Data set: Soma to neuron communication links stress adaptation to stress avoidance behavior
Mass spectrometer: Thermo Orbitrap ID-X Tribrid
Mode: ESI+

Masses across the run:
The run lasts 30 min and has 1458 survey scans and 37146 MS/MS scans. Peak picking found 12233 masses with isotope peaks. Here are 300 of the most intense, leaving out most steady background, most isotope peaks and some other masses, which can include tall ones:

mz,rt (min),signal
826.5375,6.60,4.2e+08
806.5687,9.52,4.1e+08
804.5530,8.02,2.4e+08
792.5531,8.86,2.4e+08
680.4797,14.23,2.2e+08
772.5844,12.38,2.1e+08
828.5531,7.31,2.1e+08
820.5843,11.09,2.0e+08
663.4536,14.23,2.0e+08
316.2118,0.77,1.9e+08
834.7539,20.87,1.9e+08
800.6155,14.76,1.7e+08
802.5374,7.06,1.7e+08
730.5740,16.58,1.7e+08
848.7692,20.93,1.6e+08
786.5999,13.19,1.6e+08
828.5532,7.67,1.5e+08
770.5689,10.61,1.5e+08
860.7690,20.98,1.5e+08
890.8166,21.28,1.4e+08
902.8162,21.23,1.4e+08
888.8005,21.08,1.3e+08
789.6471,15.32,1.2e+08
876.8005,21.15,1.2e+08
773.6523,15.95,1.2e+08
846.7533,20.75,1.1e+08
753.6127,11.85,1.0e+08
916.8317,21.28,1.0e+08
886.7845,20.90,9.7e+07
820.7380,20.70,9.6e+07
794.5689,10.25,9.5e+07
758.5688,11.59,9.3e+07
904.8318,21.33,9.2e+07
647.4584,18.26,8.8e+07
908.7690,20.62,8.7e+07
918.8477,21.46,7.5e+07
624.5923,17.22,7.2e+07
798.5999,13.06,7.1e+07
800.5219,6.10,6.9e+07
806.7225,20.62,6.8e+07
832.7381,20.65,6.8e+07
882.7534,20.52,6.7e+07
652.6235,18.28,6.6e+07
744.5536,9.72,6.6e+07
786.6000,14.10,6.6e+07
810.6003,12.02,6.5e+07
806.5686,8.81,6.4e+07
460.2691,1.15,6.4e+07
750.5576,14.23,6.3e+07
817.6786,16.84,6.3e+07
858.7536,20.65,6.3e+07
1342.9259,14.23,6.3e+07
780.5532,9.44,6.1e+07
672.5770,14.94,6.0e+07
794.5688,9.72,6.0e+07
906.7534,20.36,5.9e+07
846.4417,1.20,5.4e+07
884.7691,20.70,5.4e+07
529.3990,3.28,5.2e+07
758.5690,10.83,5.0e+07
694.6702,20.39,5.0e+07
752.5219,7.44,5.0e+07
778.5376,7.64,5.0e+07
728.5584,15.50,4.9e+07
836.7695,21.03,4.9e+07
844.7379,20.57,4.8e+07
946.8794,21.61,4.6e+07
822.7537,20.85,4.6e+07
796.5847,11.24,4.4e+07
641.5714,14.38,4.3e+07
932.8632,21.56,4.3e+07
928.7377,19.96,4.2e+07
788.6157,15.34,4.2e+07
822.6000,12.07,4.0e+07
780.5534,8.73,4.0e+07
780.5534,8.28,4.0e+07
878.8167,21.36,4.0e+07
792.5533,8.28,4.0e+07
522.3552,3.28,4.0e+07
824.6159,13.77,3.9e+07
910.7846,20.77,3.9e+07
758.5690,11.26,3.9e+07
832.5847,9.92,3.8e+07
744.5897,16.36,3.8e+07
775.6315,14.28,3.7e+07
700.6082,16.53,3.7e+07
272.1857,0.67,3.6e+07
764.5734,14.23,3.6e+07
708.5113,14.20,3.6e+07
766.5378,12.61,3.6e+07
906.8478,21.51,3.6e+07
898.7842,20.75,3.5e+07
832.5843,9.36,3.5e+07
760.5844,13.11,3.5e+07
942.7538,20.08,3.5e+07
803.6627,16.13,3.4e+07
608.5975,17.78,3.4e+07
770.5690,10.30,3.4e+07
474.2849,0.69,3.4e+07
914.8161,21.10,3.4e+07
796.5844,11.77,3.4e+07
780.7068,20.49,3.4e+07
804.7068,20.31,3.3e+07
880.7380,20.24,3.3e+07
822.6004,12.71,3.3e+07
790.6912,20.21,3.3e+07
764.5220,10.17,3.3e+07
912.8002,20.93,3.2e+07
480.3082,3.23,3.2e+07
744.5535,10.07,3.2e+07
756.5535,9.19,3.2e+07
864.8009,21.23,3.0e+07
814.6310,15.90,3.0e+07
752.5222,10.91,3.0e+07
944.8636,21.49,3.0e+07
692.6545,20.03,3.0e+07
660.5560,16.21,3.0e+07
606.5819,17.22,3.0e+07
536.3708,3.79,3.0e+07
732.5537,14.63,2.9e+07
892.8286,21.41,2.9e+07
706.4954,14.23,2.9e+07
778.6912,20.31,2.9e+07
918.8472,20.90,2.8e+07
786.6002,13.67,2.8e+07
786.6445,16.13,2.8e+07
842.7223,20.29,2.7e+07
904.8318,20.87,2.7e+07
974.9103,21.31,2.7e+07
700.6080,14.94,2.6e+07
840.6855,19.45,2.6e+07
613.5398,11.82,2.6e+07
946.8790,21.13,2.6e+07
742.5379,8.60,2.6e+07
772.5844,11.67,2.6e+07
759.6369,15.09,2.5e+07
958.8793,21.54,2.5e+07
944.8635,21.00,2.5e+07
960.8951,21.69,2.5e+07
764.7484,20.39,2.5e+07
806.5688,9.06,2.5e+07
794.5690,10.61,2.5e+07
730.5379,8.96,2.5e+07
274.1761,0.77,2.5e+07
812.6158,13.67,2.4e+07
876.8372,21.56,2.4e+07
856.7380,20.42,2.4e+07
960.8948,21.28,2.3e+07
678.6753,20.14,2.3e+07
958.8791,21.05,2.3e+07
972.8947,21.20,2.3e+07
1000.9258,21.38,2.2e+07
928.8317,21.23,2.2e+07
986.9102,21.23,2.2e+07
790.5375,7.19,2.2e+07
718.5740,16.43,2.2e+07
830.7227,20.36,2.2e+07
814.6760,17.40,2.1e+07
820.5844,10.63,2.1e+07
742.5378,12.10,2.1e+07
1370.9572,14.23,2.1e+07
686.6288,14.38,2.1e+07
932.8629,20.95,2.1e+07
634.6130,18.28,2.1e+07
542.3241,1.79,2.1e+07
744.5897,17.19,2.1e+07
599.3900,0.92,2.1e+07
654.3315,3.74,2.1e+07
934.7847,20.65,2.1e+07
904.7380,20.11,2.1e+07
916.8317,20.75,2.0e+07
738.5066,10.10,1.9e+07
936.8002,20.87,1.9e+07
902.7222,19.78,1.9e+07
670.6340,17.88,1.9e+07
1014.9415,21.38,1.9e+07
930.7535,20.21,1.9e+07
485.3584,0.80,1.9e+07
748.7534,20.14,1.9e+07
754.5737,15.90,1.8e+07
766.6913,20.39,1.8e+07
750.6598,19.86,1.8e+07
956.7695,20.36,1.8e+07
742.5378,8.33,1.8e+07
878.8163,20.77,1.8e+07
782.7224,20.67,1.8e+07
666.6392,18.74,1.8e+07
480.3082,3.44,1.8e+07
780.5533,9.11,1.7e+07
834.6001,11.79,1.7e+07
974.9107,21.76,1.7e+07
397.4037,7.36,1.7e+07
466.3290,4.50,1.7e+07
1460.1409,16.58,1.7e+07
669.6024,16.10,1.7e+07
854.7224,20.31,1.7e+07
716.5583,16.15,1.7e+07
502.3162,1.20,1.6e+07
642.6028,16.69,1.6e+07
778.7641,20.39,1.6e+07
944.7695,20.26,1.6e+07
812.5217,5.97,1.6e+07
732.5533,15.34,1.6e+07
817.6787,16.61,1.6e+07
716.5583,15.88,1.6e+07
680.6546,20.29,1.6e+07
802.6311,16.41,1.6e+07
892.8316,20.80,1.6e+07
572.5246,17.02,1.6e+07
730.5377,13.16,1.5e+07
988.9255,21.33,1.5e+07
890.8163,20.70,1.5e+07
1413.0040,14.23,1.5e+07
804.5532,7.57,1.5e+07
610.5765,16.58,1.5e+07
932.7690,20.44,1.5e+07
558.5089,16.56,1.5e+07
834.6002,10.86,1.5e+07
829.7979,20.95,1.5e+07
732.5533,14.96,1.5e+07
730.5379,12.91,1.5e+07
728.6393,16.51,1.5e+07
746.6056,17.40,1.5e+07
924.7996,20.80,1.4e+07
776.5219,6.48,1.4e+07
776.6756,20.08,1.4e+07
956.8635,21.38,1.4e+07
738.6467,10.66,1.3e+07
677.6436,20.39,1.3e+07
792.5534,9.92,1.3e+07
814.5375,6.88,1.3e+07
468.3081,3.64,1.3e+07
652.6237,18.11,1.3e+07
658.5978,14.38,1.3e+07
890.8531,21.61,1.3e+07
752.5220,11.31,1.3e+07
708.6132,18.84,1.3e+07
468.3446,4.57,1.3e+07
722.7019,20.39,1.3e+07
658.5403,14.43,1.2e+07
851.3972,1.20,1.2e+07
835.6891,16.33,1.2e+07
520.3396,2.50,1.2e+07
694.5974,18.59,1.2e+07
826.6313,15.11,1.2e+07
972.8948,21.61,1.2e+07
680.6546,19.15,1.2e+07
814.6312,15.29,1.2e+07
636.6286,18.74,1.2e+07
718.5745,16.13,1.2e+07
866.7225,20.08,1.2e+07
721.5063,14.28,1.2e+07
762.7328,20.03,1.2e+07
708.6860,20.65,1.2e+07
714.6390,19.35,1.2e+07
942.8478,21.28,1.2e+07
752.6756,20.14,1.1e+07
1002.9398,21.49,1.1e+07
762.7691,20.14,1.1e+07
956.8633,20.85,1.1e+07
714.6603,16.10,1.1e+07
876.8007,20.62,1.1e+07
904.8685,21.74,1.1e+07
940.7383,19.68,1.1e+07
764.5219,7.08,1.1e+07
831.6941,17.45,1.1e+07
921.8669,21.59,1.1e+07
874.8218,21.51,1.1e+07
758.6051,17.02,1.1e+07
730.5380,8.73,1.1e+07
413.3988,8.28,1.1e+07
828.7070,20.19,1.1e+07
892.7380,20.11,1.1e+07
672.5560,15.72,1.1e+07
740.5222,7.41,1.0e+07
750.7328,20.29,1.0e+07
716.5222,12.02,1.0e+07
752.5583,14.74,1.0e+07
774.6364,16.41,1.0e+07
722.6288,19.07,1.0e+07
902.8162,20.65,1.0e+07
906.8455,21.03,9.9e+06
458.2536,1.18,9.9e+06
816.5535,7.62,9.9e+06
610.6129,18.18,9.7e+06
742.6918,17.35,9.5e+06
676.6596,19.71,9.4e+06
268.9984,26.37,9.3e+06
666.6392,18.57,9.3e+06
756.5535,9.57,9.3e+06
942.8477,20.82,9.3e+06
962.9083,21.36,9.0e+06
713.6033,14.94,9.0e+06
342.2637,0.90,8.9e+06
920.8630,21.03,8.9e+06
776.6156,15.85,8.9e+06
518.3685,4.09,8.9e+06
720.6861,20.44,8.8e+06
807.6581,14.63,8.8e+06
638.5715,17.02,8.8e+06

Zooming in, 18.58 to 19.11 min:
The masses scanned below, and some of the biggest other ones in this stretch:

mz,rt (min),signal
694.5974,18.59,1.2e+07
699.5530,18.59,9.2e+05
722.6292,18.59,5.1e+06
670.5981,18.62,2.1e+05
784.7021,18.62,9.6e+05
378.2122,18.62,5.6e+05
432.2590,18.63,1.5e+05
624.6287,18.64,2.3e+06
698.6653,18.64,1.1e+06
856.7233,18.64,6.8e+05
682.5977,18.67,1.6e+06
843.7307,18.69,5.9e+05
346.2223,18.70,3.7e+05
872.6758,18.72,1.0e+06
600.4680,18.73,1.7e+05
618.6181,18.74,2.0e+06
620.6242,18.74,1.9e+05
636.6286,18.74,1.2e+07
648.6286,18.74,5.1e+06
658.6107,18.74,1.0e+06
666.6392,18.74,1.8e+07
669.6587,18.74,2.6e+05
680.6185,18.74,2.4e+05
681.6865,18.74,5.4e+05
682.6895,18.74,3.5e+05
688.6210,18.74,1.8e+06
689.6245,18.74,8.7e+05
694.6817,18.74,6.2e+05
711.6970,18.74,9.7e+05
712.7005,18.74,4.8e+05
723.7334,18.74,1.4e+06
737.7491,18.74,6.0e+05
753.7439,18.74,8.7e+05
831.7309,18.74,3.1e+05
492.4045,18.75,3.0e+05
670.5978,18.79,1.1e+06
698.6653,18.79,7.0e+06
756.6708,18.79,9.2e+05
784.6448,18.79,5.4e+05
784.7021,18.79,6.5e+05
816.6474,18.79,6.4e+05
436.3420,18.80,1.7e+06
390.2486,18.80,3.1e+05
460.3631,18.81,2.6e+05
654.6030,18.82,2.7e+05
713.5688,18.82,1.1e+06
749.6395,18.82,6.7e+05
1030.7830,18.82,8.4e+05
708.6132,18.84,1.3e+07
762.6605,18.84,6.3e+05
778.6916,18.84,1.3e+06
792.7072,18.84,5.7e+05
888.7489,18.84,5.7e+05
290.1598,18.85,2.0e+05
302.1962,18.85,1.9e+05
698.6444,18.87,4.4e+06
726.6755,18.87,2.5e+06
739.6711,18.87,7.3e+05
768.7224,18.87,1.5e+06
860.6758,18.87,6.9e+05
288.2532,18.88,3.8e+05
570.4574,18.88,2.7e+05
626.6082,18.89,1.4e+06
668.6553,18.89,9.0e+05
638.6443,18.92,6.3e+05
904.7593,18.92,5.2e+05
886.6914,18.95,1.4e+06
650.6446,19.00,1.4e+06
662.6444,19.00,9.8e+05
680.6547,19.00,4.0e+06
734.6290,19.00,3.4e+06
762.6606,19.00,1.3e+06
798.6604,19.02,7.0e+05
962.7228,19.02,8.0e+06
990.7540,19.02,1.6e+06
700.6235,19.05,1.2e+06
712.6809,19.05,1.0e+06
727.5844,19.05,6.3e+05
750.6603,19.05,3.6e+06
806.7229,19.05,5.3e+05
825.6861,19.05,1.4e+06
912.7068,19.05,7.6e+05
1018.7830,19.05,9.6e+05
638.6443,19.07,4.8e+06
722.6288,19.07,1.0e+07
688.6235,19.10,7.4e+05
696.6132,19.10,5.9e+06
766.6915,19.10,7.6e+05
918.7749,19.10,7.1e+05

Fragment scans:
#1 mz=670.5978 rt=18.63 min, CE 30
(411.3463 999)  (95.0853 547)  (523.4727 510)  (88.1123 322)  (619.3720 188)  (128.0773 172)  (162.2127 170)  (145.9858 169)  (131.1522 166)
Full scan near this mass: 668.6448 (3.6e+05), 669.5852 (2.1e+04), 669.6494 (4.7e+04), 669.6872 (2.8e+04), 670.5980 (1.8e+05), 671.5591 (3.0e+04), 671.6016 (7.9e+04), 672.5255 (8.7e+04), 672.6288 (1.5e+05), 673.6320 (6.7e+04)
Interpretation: Best ion formula, uncertain: C40H80NO6+. (p = 0.90).
Assigned peaks:
  411.3463 C25H47O4+
  95.0853 C7H11+

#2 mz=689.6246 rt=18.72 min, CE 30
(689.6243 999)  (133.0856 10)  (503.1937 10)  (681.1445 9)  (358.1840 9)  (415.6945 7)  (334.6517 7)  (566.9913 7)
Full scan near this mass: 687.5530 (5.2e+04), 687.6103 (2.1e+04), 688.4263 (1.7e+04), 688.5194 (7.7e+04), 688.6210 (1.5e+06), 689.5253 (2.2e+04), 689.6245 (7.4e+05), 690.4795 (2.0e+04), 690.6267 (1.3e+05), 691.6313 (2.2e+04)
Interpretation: Best ion formula, uncertain: C42H83NNaO4+. The selected precursor is its M+1 isotope peak.

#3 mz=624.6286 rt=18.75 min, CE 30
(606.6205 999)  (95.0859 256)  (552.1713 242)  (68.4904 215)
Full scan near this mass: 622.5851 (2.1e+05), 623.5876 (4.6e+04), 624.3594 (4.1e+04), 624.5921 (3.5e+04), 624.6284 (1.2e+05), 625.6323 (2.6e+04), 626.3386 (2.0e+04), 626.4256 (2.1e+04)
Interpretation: Best ion formula, uncertain: C40H82NO3+.

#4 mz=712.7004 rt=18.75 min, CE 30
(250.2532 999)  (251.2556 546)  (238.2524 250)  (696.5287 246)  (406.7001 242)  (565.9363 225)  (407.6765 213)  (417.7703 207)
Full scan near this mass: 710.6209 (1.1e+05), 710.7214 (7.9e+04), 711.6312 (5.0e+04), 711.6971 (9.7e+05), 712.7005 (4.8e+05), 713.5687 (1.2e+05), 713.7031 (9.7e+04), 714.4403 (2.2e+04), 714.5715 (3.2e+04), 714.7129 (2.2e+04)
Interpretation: Best ion formula, uncertain: C44H91N2O4+. The selected precursor is its M+1 isotope peak.

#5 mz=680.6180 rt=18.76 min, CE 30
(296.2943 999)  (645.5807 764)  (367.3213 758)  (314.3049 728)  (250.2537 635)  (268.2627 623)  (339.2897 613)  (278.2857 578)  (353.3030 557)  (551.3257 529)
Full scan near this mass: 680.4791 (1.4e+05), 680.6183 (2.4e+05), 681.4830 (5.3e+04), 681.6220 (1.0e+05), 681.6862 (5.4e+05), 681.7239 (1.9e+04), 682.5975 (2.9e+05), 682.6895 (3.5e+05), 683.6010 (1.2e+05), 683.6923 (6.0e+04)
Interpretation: Composition C42H82NO5+; not identified further.

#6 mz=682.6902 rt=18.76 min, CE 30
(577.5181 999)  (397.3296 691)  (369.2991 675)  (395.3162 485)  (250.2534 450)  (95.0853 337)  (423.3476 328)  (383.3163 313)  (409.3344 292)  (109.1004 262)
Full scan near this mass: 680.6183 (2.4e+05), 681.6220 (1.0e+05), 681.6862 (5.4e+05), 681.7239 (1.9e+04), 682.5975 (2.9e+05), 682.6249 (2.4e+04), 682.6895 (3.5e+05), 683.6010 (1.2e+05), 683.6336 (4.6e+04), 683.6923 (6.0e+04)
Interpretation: Composition C43H89N2O3+; not identified further. The selected precursor is its M+1 isotope peak.

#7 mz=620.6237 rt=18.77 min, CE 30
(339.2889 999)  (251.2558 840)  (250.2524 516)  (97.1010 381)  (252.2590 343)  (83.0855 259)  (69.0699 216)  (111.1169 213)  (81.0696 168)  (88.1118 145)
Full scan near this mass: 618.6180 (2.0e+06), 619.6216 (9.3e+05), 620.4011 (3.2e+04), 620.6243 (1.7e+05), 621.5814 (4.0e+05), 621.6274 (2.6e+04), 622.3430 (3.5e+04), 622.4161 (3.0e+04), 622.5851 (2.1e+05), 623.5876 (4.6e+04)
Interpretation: Low-mass fragments fit 111.1169 C8H15+, 97.1010 C7H13+, 88.1118 C5H14N+, 83.0855 C6H11+, 81.0696 C6H9+, 69.0699 C5H9+.

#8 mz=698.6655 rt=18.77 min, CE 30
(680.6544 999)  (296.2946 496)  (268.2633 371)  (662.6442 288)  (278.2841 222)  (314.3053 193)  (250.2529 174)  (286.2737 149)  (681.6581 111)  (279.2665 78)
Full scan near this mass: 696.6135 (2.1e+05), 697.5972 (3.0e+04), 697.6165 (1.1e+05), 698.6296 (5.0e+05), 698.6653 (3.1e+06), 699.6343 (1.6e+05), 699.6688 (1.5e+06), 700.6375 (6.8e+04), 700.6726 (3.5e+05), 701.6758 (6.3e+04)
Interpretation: C43H88NO5+; most likely C43H87NO5 as [M+H]+. No structure assigned. (p = 0.97).
Assigned peaks:
  680.6544 C43H86NO4+
  662.6442 C43H84NO3+
  314.3053 C19H40NO2+
  296.2946 C19H38NO+
  286.2737 C17H36NO2+
  278.2841 C19H36N+
  268.2633 C17H34NO+
  250.2529 C17H32N+

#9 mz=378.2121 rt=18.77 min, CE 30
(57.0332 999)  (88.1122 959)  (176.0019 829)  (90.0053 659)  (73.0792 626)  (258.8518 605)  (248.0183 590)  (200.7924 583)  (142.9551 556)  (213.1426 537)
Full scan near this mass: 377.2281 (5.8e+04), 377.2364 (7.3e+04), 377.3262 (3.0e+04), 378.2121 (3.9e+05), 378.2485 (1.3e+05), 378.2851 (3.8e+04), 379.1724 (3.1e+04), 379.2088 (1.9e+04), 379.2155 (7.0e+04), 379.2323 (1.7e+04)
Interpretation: Composition C17H32NO8+; not identified further. A better scan would help confirm this. Some main peaks are unassigned, so the spectrum may be mixed.

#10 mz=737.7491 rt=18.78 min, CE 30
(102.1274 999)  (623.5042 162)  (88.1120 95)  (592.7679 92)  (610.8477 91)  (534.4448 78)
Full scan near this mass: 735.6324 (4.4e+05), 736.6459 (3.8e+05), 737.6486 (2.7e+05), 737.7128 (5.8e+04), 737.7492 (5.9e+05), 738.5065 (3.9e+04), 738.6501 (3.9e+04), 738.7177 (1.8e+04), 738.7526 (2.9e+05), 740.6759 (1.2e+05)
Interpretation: Formula candidates: C47H97N2O3+ 0.48. Low-mass fragments fit 102.1274 C6H16N+, 88.1120 C5H14N+.

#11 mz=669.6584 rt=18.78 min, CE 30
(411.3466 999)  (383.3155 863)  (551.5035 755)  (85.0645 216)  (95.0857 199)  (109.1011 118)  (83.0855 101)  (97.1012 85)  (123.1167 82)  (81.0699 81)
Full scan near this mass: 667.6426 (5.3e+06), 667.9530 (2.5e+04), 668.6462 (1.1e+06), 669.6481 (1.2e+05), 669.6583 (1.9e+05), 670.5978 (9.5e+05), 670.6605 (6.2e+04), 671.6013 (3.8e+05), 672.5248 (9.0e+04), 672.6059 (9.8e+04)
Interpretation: Best ion formula, uncertain: C42H86NO4+. The selected precursor is its M+1 isotope peak.

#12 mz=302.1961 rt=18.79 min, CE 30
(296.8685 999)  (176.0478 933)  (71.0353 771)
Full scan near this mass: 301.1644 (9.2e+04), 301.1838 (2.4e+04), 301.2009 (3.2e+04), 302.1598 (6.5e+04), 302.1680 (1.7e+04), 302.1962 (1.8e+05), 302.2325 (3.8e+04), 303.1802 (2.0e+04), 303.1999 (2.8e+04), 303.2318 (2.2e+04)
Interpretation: Best ion formula, uncertain: C15H28NO5+. A better scan would help confirm this.

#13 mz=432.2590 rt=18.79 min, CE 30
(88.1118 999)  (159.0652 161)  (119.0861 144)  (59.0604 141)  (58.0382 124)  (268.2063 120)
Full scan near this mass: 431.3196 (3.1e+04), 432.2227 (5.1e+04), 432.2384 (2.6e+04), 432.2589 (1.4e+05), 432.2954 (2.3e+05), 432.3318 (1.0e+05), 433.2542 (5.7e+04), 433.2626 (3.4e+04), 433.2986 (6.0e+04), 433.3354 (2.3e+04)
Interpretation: Low-mass fragments fit 159.0652 C7H11O4+, 88.1118 C5H14N+, 59.0604 C2H7N2+. The spectrum may be mixed.

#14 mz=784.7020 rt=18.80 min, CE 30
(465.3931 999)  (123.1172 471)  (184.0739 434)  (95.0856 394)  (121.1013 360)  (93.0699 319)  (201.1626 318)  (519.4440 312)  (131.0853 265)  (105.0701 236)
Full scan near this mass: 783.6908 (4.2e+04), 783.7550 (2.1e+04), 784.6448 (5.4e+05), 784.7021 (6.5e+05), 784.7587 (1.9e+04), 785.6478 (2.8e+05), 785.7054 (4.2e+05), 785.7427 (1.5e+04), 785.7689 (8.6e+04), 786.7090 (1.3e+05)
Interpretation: Low-mass fragments fit 131.0853 C10H11+, 121.1013 C9H13+, 105.0701 C8H9+, 95.0856 C7H11+, 93.0699 C7H9+.

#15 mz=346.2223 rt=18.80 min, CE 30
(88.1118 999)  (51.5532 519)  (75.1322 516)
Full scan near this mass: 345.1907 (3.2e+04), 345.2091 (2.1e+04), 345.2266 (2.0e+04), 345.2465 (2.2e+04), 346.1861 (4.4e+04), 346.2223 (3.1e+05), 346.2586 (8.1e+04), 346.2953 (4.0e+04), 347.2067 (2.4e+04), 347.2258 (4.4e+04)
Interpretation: Best ion formula, uncertain: C17H32NO6+. A better scan would help confirm this. Some main peaks are unassigned, so the spectrum may be mixed.

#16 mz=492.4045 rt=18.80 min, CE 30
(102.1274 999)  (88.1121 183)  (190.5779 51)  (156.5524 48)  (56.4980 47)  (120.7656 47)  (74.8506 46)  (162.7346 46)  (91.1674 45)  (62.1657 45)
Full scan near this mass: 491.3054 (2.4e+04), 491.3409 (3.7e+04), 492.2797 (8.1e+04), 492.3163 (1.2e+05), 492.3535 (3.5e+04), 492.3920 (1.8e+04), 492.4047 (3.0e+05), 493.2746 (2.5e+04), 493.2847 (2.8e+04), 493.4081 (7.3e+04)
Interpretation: Best ion formula, uncertain: C30H54NO4+. (p = 0.78).
Assigned peaks:
  102.1274 C6H16N+
  88.1121 C5H14N+

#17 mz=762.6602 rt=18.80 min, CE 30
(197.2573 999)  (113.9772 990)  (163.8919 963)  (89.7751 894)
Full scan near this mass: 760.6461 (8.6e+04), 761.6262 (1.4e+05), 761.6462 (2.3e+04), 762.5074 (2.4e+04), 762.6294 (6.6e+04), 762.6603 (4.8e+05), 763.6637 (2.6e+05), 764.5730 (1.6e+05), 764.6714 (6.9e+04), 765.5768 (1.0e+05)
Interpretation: Best ion formula, uncertain: C47H88NO6+. A better scan would help confirm this.

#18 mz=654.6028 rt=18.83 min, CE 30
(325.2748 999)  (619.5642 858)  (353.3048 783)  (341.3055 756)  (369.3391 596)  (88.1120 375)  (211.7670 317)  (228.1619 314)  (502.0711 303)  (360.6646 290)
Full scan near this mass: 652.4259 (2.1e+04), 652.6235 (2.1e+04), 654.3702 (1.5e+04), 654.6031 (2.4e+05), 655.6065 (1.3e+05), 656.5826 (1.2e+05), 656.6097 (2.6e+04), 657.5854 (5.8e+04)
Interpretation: Best ion formula, uncertain: C40H80NO5+. A better scan would help confirm this.

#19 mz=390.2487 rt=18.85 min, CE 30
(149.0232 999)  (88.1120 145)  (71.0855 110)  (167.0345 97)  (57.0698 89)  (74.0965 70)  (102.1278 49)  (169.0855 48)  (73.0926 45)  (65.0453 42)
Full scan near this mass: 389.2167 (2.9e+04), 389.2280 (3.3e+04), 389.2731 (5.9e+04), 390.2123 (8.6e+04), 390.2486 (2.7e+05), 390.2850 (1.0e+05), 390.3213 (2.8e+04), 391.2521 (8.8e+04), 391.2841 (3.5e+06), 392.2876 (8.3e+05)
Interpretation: Best ion formula, uncertain: C19H36NO7+. Another ion of the same compound would help confirm this. (p = 0.63).
Assigned peaks:
  169.0855 C9H13O3+
  149.0232 C8H5O3+
  102.1278 C6H16N+
  88.1120 C5H14N+
  74.0965 C4H12N+
  71.0855 C5H11+
  57.0698 C4H9+

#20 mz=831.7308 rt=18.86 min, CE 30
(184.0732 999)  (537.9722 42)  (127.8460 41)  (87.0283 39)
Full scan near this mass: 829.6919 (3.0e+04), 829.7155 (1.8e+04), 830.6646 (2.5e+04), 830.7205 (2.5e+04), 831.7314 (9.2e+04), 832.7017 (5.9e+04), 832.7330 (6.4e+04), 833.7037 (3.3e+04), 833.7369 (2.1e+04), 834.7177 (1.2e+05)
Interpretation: Probably SM 43:0;O2, C48H99N2O6P, as [M+H]+. (p = 0.72).
Assigned peaks:
  184.0732 C5H15NO4P+

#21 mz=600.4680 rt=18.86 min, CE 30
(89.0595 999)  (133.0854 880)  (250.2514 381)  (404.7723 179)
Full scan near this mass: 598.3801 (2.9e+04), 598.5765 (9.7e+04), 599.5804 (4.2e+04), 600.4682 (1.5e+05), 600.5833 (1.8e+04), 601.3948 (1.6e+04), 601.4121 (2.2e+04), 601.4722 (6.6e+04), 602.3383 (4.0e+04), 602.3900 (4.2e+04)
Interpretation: Tentatively Polidocanol, CCCCCCCCCCCCOCCOCCOCCOCCOCCOCCOCCOCCOCCO or a related isomer (C30H62O10, [M+NH4]+). (p = 0.67).
Possible structures for C30H62O10 [M+NH4]+ (probability):
  Polidocanol, CCCCCCCCCCCCOCCOCCOCCOCCOCCOCCOCCOCCOCCO: 0.32
  CCCCCCOCCOCCOCCOCCOCCOCCOCCOCCOCCOCCCCCC: 0.06
  CCCCCCCOCCOCCOCCOCCOCCOCCOCCOCCOCCOCCCCC: 0.05
  none of these: 0.57
Assigned peaks:
  133.0854 C6H13O3+
  89.0595 C4H9O2+

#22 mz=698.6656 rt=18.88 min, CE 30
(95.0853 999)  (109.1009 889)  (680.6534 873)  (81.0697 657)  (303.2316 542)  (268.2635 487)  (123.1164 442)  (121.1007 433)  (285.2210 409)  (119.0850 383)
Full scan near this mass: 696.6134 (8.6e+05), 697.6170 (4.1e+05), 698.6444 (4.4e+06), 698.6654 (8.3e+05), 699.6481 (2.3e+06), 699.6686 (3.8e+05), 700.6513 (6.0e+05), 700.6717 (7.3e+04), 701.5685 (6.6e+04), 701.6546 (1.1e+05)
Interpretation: Probably Cer 43:0;O4, C43H87NO5, as [M+H]+. (p = 0.87) The spectrum may be mixed.
Assigned peaks:
  680.6534 C43H86NO4+
  303.2316 C20H31O2+
  285.2210 C20H29O+
  268.2635 C17H34NO+
  123.1164 C9H15+
  121.1007 C9H13+
  119.0850 C9H11+
  109.1009 C8H13+
  95.0853 C7H11+
  81.0697 C6H9+

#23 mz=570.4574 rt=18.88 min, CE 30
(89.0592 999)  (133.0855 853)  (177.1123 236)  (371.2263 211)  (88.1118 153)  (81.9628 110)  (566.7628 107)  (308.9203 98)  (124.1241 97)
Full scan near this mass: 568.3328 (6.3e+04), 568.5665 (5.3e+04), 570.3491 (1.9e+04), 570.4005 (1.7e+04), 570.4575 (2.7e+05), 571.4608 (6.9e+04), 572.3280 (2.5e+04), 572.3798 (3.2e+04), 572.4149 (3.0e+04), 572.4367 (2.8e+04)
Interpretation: C29H64NO9+; most likely C29H60O9 as [M+NH4]+. No structure assigned. (p = 0.93).
Possible structures for C29H60O9 [M+NH4]+ (probability):
  CCCCCCCCCCCC(C)OCCOCCOCCOCCOCCOCCOCCOCCO: 0.26
  CCCCCCCCCCCCCOCCOCCOCCOCCOCCOCCOCCOCCO: 0.14
  CCCCCCCCCCC(CC)OCCOCCOCCOCCOCCOCCOCCOCCO (in silico): 0.04
  CCCCCCC(CCCCCC)OCCOCCOCCOCCOCCOCCOCCOCCO (in silico): 0.03
  none of these: 0.53
Assigned peaks:
  371.2263 C16H35O9+
  177.1123 C8H17O4+
  133.0855 C6H13O3+
  89.0592 C4H9O2+

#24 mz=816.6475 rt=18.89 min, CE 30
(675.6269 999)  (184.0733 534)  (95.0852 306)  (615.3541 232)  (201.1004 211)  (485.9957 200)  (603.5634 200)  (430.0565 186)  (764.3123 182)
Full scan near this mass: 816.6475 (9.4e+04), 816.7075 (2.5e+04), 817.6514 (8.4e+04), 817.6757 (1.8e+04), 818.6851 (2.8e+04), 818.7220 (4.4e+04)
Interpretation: Composition C46H91NO8P+; not identified further. (p = 1.00). Class: Glycerophospholipids.
Assigned peaks:
  675.6269 C44H83O4+
  184.0733 C5H15NO4P+
  95.0852 C7H11+

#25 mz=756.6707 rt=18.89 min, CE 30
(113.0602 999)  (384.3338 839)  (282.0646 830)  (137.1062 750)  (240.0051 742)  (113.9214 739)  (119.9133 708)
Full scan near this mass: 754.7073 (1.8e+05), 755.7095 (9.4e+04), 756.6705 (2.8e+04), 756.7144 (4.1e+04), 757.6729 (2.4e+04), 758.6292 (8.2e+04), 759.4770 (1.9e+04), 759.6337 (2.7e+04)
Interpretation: Best ion formula, uncertain: C45H90NO7+. A better scan would help confirm this. Some main peaks are unassigned, so the spectrum may be mixed. The spectrum may be mixed.

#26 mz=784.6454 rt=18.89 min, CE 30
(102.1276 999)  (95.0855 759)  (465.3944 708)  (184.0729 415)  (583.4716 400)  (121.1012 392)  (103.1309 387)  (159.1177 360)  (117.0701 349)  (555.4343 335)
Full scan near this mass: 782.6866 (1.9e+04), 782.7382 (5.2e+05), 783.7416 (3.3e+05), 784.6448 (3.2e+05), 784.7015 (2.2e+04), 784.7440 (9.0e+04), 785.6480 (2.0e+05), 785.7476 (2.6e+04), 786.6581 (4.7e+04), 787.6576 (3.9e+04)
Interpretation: Low-mass fragments fit 121.1012 C9H13+, 117.0701 C9H9+, 102.1276 C6H16N+, 95.0855 C7H11+.

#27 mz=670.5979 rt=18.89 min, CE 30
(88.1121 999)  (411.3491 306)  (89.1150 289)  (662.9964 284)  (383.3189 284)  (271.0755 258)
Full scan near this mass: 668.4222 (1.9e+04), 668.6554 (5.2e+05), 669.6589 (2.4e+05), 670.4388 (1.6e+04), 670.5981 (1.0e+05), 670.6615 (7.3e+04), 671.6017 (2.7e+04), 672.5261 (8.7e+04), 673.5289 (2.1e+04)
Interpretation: Best ion formula, uncertain: C40H80NO6+.

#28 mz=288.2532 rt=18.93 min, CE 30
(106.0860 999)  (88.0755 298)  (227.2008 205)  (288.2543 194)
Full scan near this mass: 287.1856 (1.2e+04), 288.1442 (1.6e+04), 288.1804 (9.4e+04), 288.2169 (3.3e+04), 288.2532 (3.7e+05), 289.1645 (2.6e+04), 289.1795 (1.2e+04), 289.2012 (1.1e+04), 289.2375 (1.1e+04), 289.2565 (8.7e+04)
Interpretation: Lauryl diethanolamide, CCCCCCCCCCCC(=O)N(CCO)CCO or a close isomer (C16H33NO3, [M+H]+). (p = 0.99). Class: Fatty Acyls.
Possible structures for C16H33NO3 [M+H]+ (probability):
  Lauryl diethanolamide, CCCCCCCCCCCC(=O)N(CCO)CCO: 0.16
  none of these: 0.84
Assigned peaks:
  288.2543 C16H34NO3+ precursor
  227.2008 C14H27O2+
  106.0860 C4H12NO2+
  88.0755 C4H10NO+

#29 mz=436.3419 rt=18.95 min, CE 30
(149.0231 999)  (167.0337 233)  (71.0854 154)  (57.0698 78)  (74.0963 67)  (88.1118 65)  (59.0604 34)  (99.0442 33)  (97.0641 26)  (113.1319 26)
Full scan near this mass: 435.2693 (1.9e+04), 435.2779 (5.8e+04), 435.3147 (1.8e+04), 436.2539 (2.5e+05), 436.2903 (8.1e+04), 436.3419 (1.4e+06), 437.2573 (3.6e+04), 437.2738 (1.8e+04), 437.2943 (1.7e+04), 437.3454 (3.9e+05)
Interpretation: C26H46NO4+; most likely C26H42O4 as [M+NH4]+. No structure assigned. (p = 0.97). Class: Benzene and substituted derivatives.
Assigned peaks:
  167.0337 C8H7O4+
  149.0231 C8H5O3+
  71.0854 C5H11+
  57.0698 C4H9+

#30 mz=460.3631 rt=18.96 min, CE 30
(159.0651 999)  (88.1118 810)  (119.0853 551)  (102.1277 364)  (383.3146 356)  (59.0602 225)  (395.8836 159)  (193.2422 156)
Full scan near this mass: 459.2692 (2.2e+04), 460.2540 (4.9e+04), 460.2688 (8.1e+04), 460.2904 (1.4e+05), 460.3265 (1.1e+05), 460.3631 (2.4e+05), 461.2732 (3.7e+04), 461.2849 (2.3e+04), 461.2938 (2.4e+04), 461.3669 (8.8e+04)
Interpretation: Composition C25H50NO6+; not identified further. (p = 0.96).
Assigned peaks:
  383.3146 C23H43O4+
  159.0651 C7H11O4+
  119.0853 C9H11+

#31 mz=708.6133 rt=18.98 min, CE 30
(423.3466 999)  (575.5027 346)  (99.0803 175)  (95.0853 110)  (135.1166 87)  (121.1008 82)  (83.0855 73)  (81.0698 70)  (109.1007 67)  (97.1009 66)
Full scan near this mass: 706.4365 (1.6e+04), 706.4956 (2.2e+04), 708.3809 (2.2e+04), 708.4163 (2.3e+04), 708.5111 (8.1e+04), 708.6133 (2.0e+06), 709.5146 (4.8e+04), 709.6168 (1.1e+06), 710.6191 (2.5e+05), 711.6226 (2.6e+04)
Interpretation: triacylglycerol; TG 40:2; C43H78O6; [M+NH4]+.
Assigned peaks:
  575.5027 C37H67O4+
  423.3466 C26H47O4+
  135.1166 C10H15+
  121.1008 C9H13+
  109.1007 C8H13+
  99.0803 C6H11O+
  97.1009 C7H13+
  95.0853 C7H11+
  83.0855 C6H11+
  81.0698 C6H9+

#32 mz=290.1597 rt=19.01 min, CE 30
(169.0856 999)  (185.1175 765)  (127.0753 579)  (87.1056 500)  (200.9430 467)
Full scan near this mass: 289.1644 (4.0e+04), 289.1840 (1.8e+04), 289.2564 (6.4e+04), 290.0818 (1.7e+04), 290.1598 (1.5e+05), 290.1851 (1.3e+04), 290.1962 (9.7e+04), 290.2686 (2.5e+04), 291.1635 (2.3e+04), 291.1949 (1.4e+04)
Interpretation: Composition C13H24NO6+; not identified further. (p = 0.92).
Assigned peaks:
  185.1175 C10H17O3+
  169.0856 C9H13O3+
  127.0753 C7H11O2+

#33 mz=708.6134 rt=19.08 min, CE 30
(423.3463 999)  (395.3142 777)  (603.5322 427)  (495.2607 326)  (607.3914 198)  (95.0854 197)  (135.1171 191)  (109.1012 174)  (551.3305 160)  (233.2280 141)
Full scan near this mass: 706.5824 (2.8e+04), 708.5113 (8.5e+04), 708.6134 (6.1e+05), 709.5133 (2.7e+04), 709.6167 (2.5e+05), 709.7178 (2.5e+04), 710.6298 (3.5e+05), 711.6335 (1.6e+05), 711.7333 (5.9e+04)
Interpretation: C43H82NO6+; most likely C43H78O6 as [M+NH4]+. No structure assigned. (p = 0.95). Class: Glycerolipids.
Assigned peaks:
  603.5322 C39H71O4+
  423.3463 C26H47O4+
  395.3142 C24H43O4+
  135.1171 C10H15+
  109.1012 C8H13+
  95.0854 C7H11+

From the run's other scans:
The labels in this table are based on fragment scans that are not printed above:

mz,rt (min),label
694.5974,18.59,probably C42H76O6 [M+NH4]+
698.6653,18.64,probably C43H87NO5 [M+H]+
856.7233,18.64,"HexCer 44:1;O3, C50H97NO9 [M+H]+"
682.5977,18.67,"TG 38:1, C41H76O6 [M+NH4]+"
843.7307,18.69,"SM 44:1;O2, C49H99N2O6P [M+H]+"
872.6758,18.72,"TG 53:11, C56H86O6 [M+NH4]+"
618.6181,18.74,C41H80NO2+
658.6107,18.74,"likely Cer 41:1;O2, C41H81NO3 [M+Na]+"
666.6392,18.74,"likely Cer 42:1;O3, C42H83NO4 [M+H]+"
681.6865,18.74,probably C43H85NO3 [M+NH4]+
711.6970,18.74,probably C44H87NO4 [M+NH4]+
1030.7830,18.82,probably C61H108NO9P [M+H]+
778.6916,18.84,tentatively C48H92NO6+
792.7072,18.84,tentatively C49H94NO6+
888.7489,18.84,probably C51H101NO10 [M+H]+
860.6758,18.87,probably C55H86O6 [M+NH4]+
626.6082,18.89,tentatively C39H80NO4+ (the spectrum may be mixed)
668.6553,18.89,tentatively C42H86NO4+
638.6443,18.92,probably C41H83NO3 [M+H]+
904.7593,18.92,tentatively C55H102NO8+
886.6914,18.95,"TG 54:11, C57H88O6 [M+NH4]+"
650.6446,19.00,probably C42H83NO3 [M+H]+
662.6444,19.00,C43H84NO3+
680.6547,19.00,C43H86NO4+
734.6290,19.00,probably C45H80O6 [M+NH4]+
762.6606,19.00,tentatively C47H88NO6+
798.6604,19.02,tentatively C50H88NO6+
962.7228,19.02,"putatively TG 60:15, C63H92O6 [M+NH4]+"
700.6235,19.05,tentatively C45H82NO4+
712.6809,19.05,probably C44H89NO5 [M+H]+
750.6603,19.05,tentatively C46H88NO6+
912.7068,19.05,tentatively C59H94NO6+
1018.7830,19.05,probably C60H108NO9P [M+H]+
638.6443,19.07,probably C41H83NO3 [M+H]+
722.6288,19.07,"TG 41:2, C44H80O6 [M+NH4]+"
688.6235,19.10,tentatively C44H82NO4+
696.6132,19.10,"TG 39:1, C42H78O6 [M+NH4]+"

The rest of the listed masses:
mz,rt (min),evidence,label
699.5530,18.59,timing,probably [M+Na]+ of the molecule that gives 694.5974 (C42H76O6)
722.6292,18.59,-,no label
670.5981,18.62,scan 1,tentatively C40H80NO6+
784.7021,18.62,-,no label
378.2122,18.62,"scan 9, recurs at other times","probably C17H32NO8+ (the spectrum may be mixed) (perhaps background, or a peak's tail)"
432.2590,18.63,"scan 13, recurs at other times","no label (perhaps background, or a peak's tail)"
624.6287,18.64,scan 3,tentatively C40H82NO3+
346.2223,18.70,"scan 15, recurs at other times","tentatively C17H32NO6+ (the spectrum may be mixed) (perhaps background, or a peak's tail)"
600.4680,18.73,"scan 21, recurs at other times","tentatively Polidocanol or an isomer, C30H62O10 [M+NH4]+, usually a lab contaminant (perhaps background, or a peak's tail)"
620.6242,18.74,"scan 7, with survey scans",probably an isotope peak of 618.6181
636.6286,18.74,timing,probably [M+H]+ of the molecule that gives 658.6107 (likely Cer 41:1;O2)
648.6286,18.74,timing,probably [M+H-H2O]+ of the molecule that gives 666.6392 (likely Cer 42:1;O3)
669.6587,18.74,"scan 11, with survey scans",probably an isotope peak of 666.6392
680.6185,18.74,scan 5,probably C42H82NO5+
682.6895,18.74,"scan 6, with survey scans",probably an isotope peak of 681.6865
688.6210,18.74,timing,probably [M+Na]+ of the molecule that gives 666.6392 (likely Cer 42:1;O3)
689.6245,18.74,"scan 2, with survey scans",probably an isotope peak of 688.6210
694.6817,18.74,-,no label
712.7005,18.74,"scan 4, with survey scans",probably an isotope peak of 711.6970
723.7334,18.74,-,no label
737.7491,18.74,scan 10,no label
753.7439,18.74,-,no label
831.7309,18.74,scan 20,"likely SM 43:0;O2, C48H99N2O6P [M+H]+"
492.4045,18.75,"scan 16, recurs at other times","tentatively C30H54NO4+ (perhaps background, or a peak's tail)"
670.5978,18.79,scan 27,tentatively C40H80NO6+
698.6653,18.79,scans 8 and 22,"likely Cer 43:0;O4, C43H87NO5 [M+H]+ (the spectrum may be mixed)"
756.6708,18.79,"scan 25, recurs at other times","tentatively C45H90NO7+ (the spectrum may be mixed) (perhaps background, or a peak's tail)"
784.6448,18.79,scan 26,no label
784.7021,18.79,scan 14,no label
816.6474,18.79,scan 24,C46H91NO8P+
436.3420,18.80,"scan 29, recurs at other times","probably C26H42O4 [M+NH4]+ (perhaps background, or a peak's tail)"
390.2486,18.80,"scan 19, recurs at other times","tentatively C19H36NO7+ (perhaps background, or a peak's tail)"
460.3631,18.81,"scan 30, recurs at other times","C25H50NO6+ (perhaps background, or a peak's tail)"
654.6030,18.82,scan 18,tentatively C40H80NO5+
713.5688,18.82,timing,probably [M+Na]+ of the molecule that gives 708.6132 (TG 40:2)
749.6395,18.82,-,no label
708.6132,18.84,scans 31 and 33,"TG 40:2, C43H78O6 [M+NH4]+"
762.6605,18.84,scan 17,tentatively C47H88NO6+
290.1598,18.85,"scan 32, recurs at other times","C13H24NO6+ (perhaps background, or a peak's tail)"
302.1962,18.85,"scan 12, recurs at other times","tentatively C15H28NO5+ (perhaps background, or a peak's tail)"
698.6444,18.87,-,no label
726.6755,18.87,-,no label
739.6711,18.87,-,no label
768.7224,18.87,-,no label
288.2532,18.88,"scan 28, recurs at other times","Lauryl diethanolamide or an isomer, C16H33NO3 [M+H]+, usually a lab contaminant (perhaps background, or a peak's tail)"
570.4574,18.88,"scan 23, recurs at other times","probably C29H60O9 [M+NH4]+ (perhaps background, or a peak's tail)"
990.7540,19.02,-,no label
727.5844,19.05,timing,probably [M+Na]+ of the molecule that gives 722.6288 (TG 41:2)
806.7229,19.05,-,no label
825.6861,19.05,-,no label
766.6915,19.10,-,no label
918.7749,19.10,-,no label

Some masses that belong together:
- At 18.59 min, 2 masses probably come from one molecule, C42H76O6: 694.5974 [M+NH4]+ and 699.5530 [M+Na]+.
- At 18.74 min, 3 masses probably come from one molecule, likely Cer 42:1;O3 (C42H83NO4): 666.6392 [M+H]+, 688.6210 [M+Na]+ and 648.6286 [M+H-H2O]+.
- At 18.74 min, 2 masses probably come from one molecule, likely Cer 41:1;O2 (C41H81NO3): 658.6107 [M+Na]+ and 636.6286 [M+H]+.
- At 18.84 min, 2 masses probably come from one molecule, TG 40:2 (C43H78O6): 708.6132 [M+NH4]+ and 713.5688 [M+Na]+.
- At 19.07 min, 2 masses probably come from one molecule, TG 41:2 (C44H80O6): 722.6288 [M+NH4]+ and 727.5844 [M+Na]+.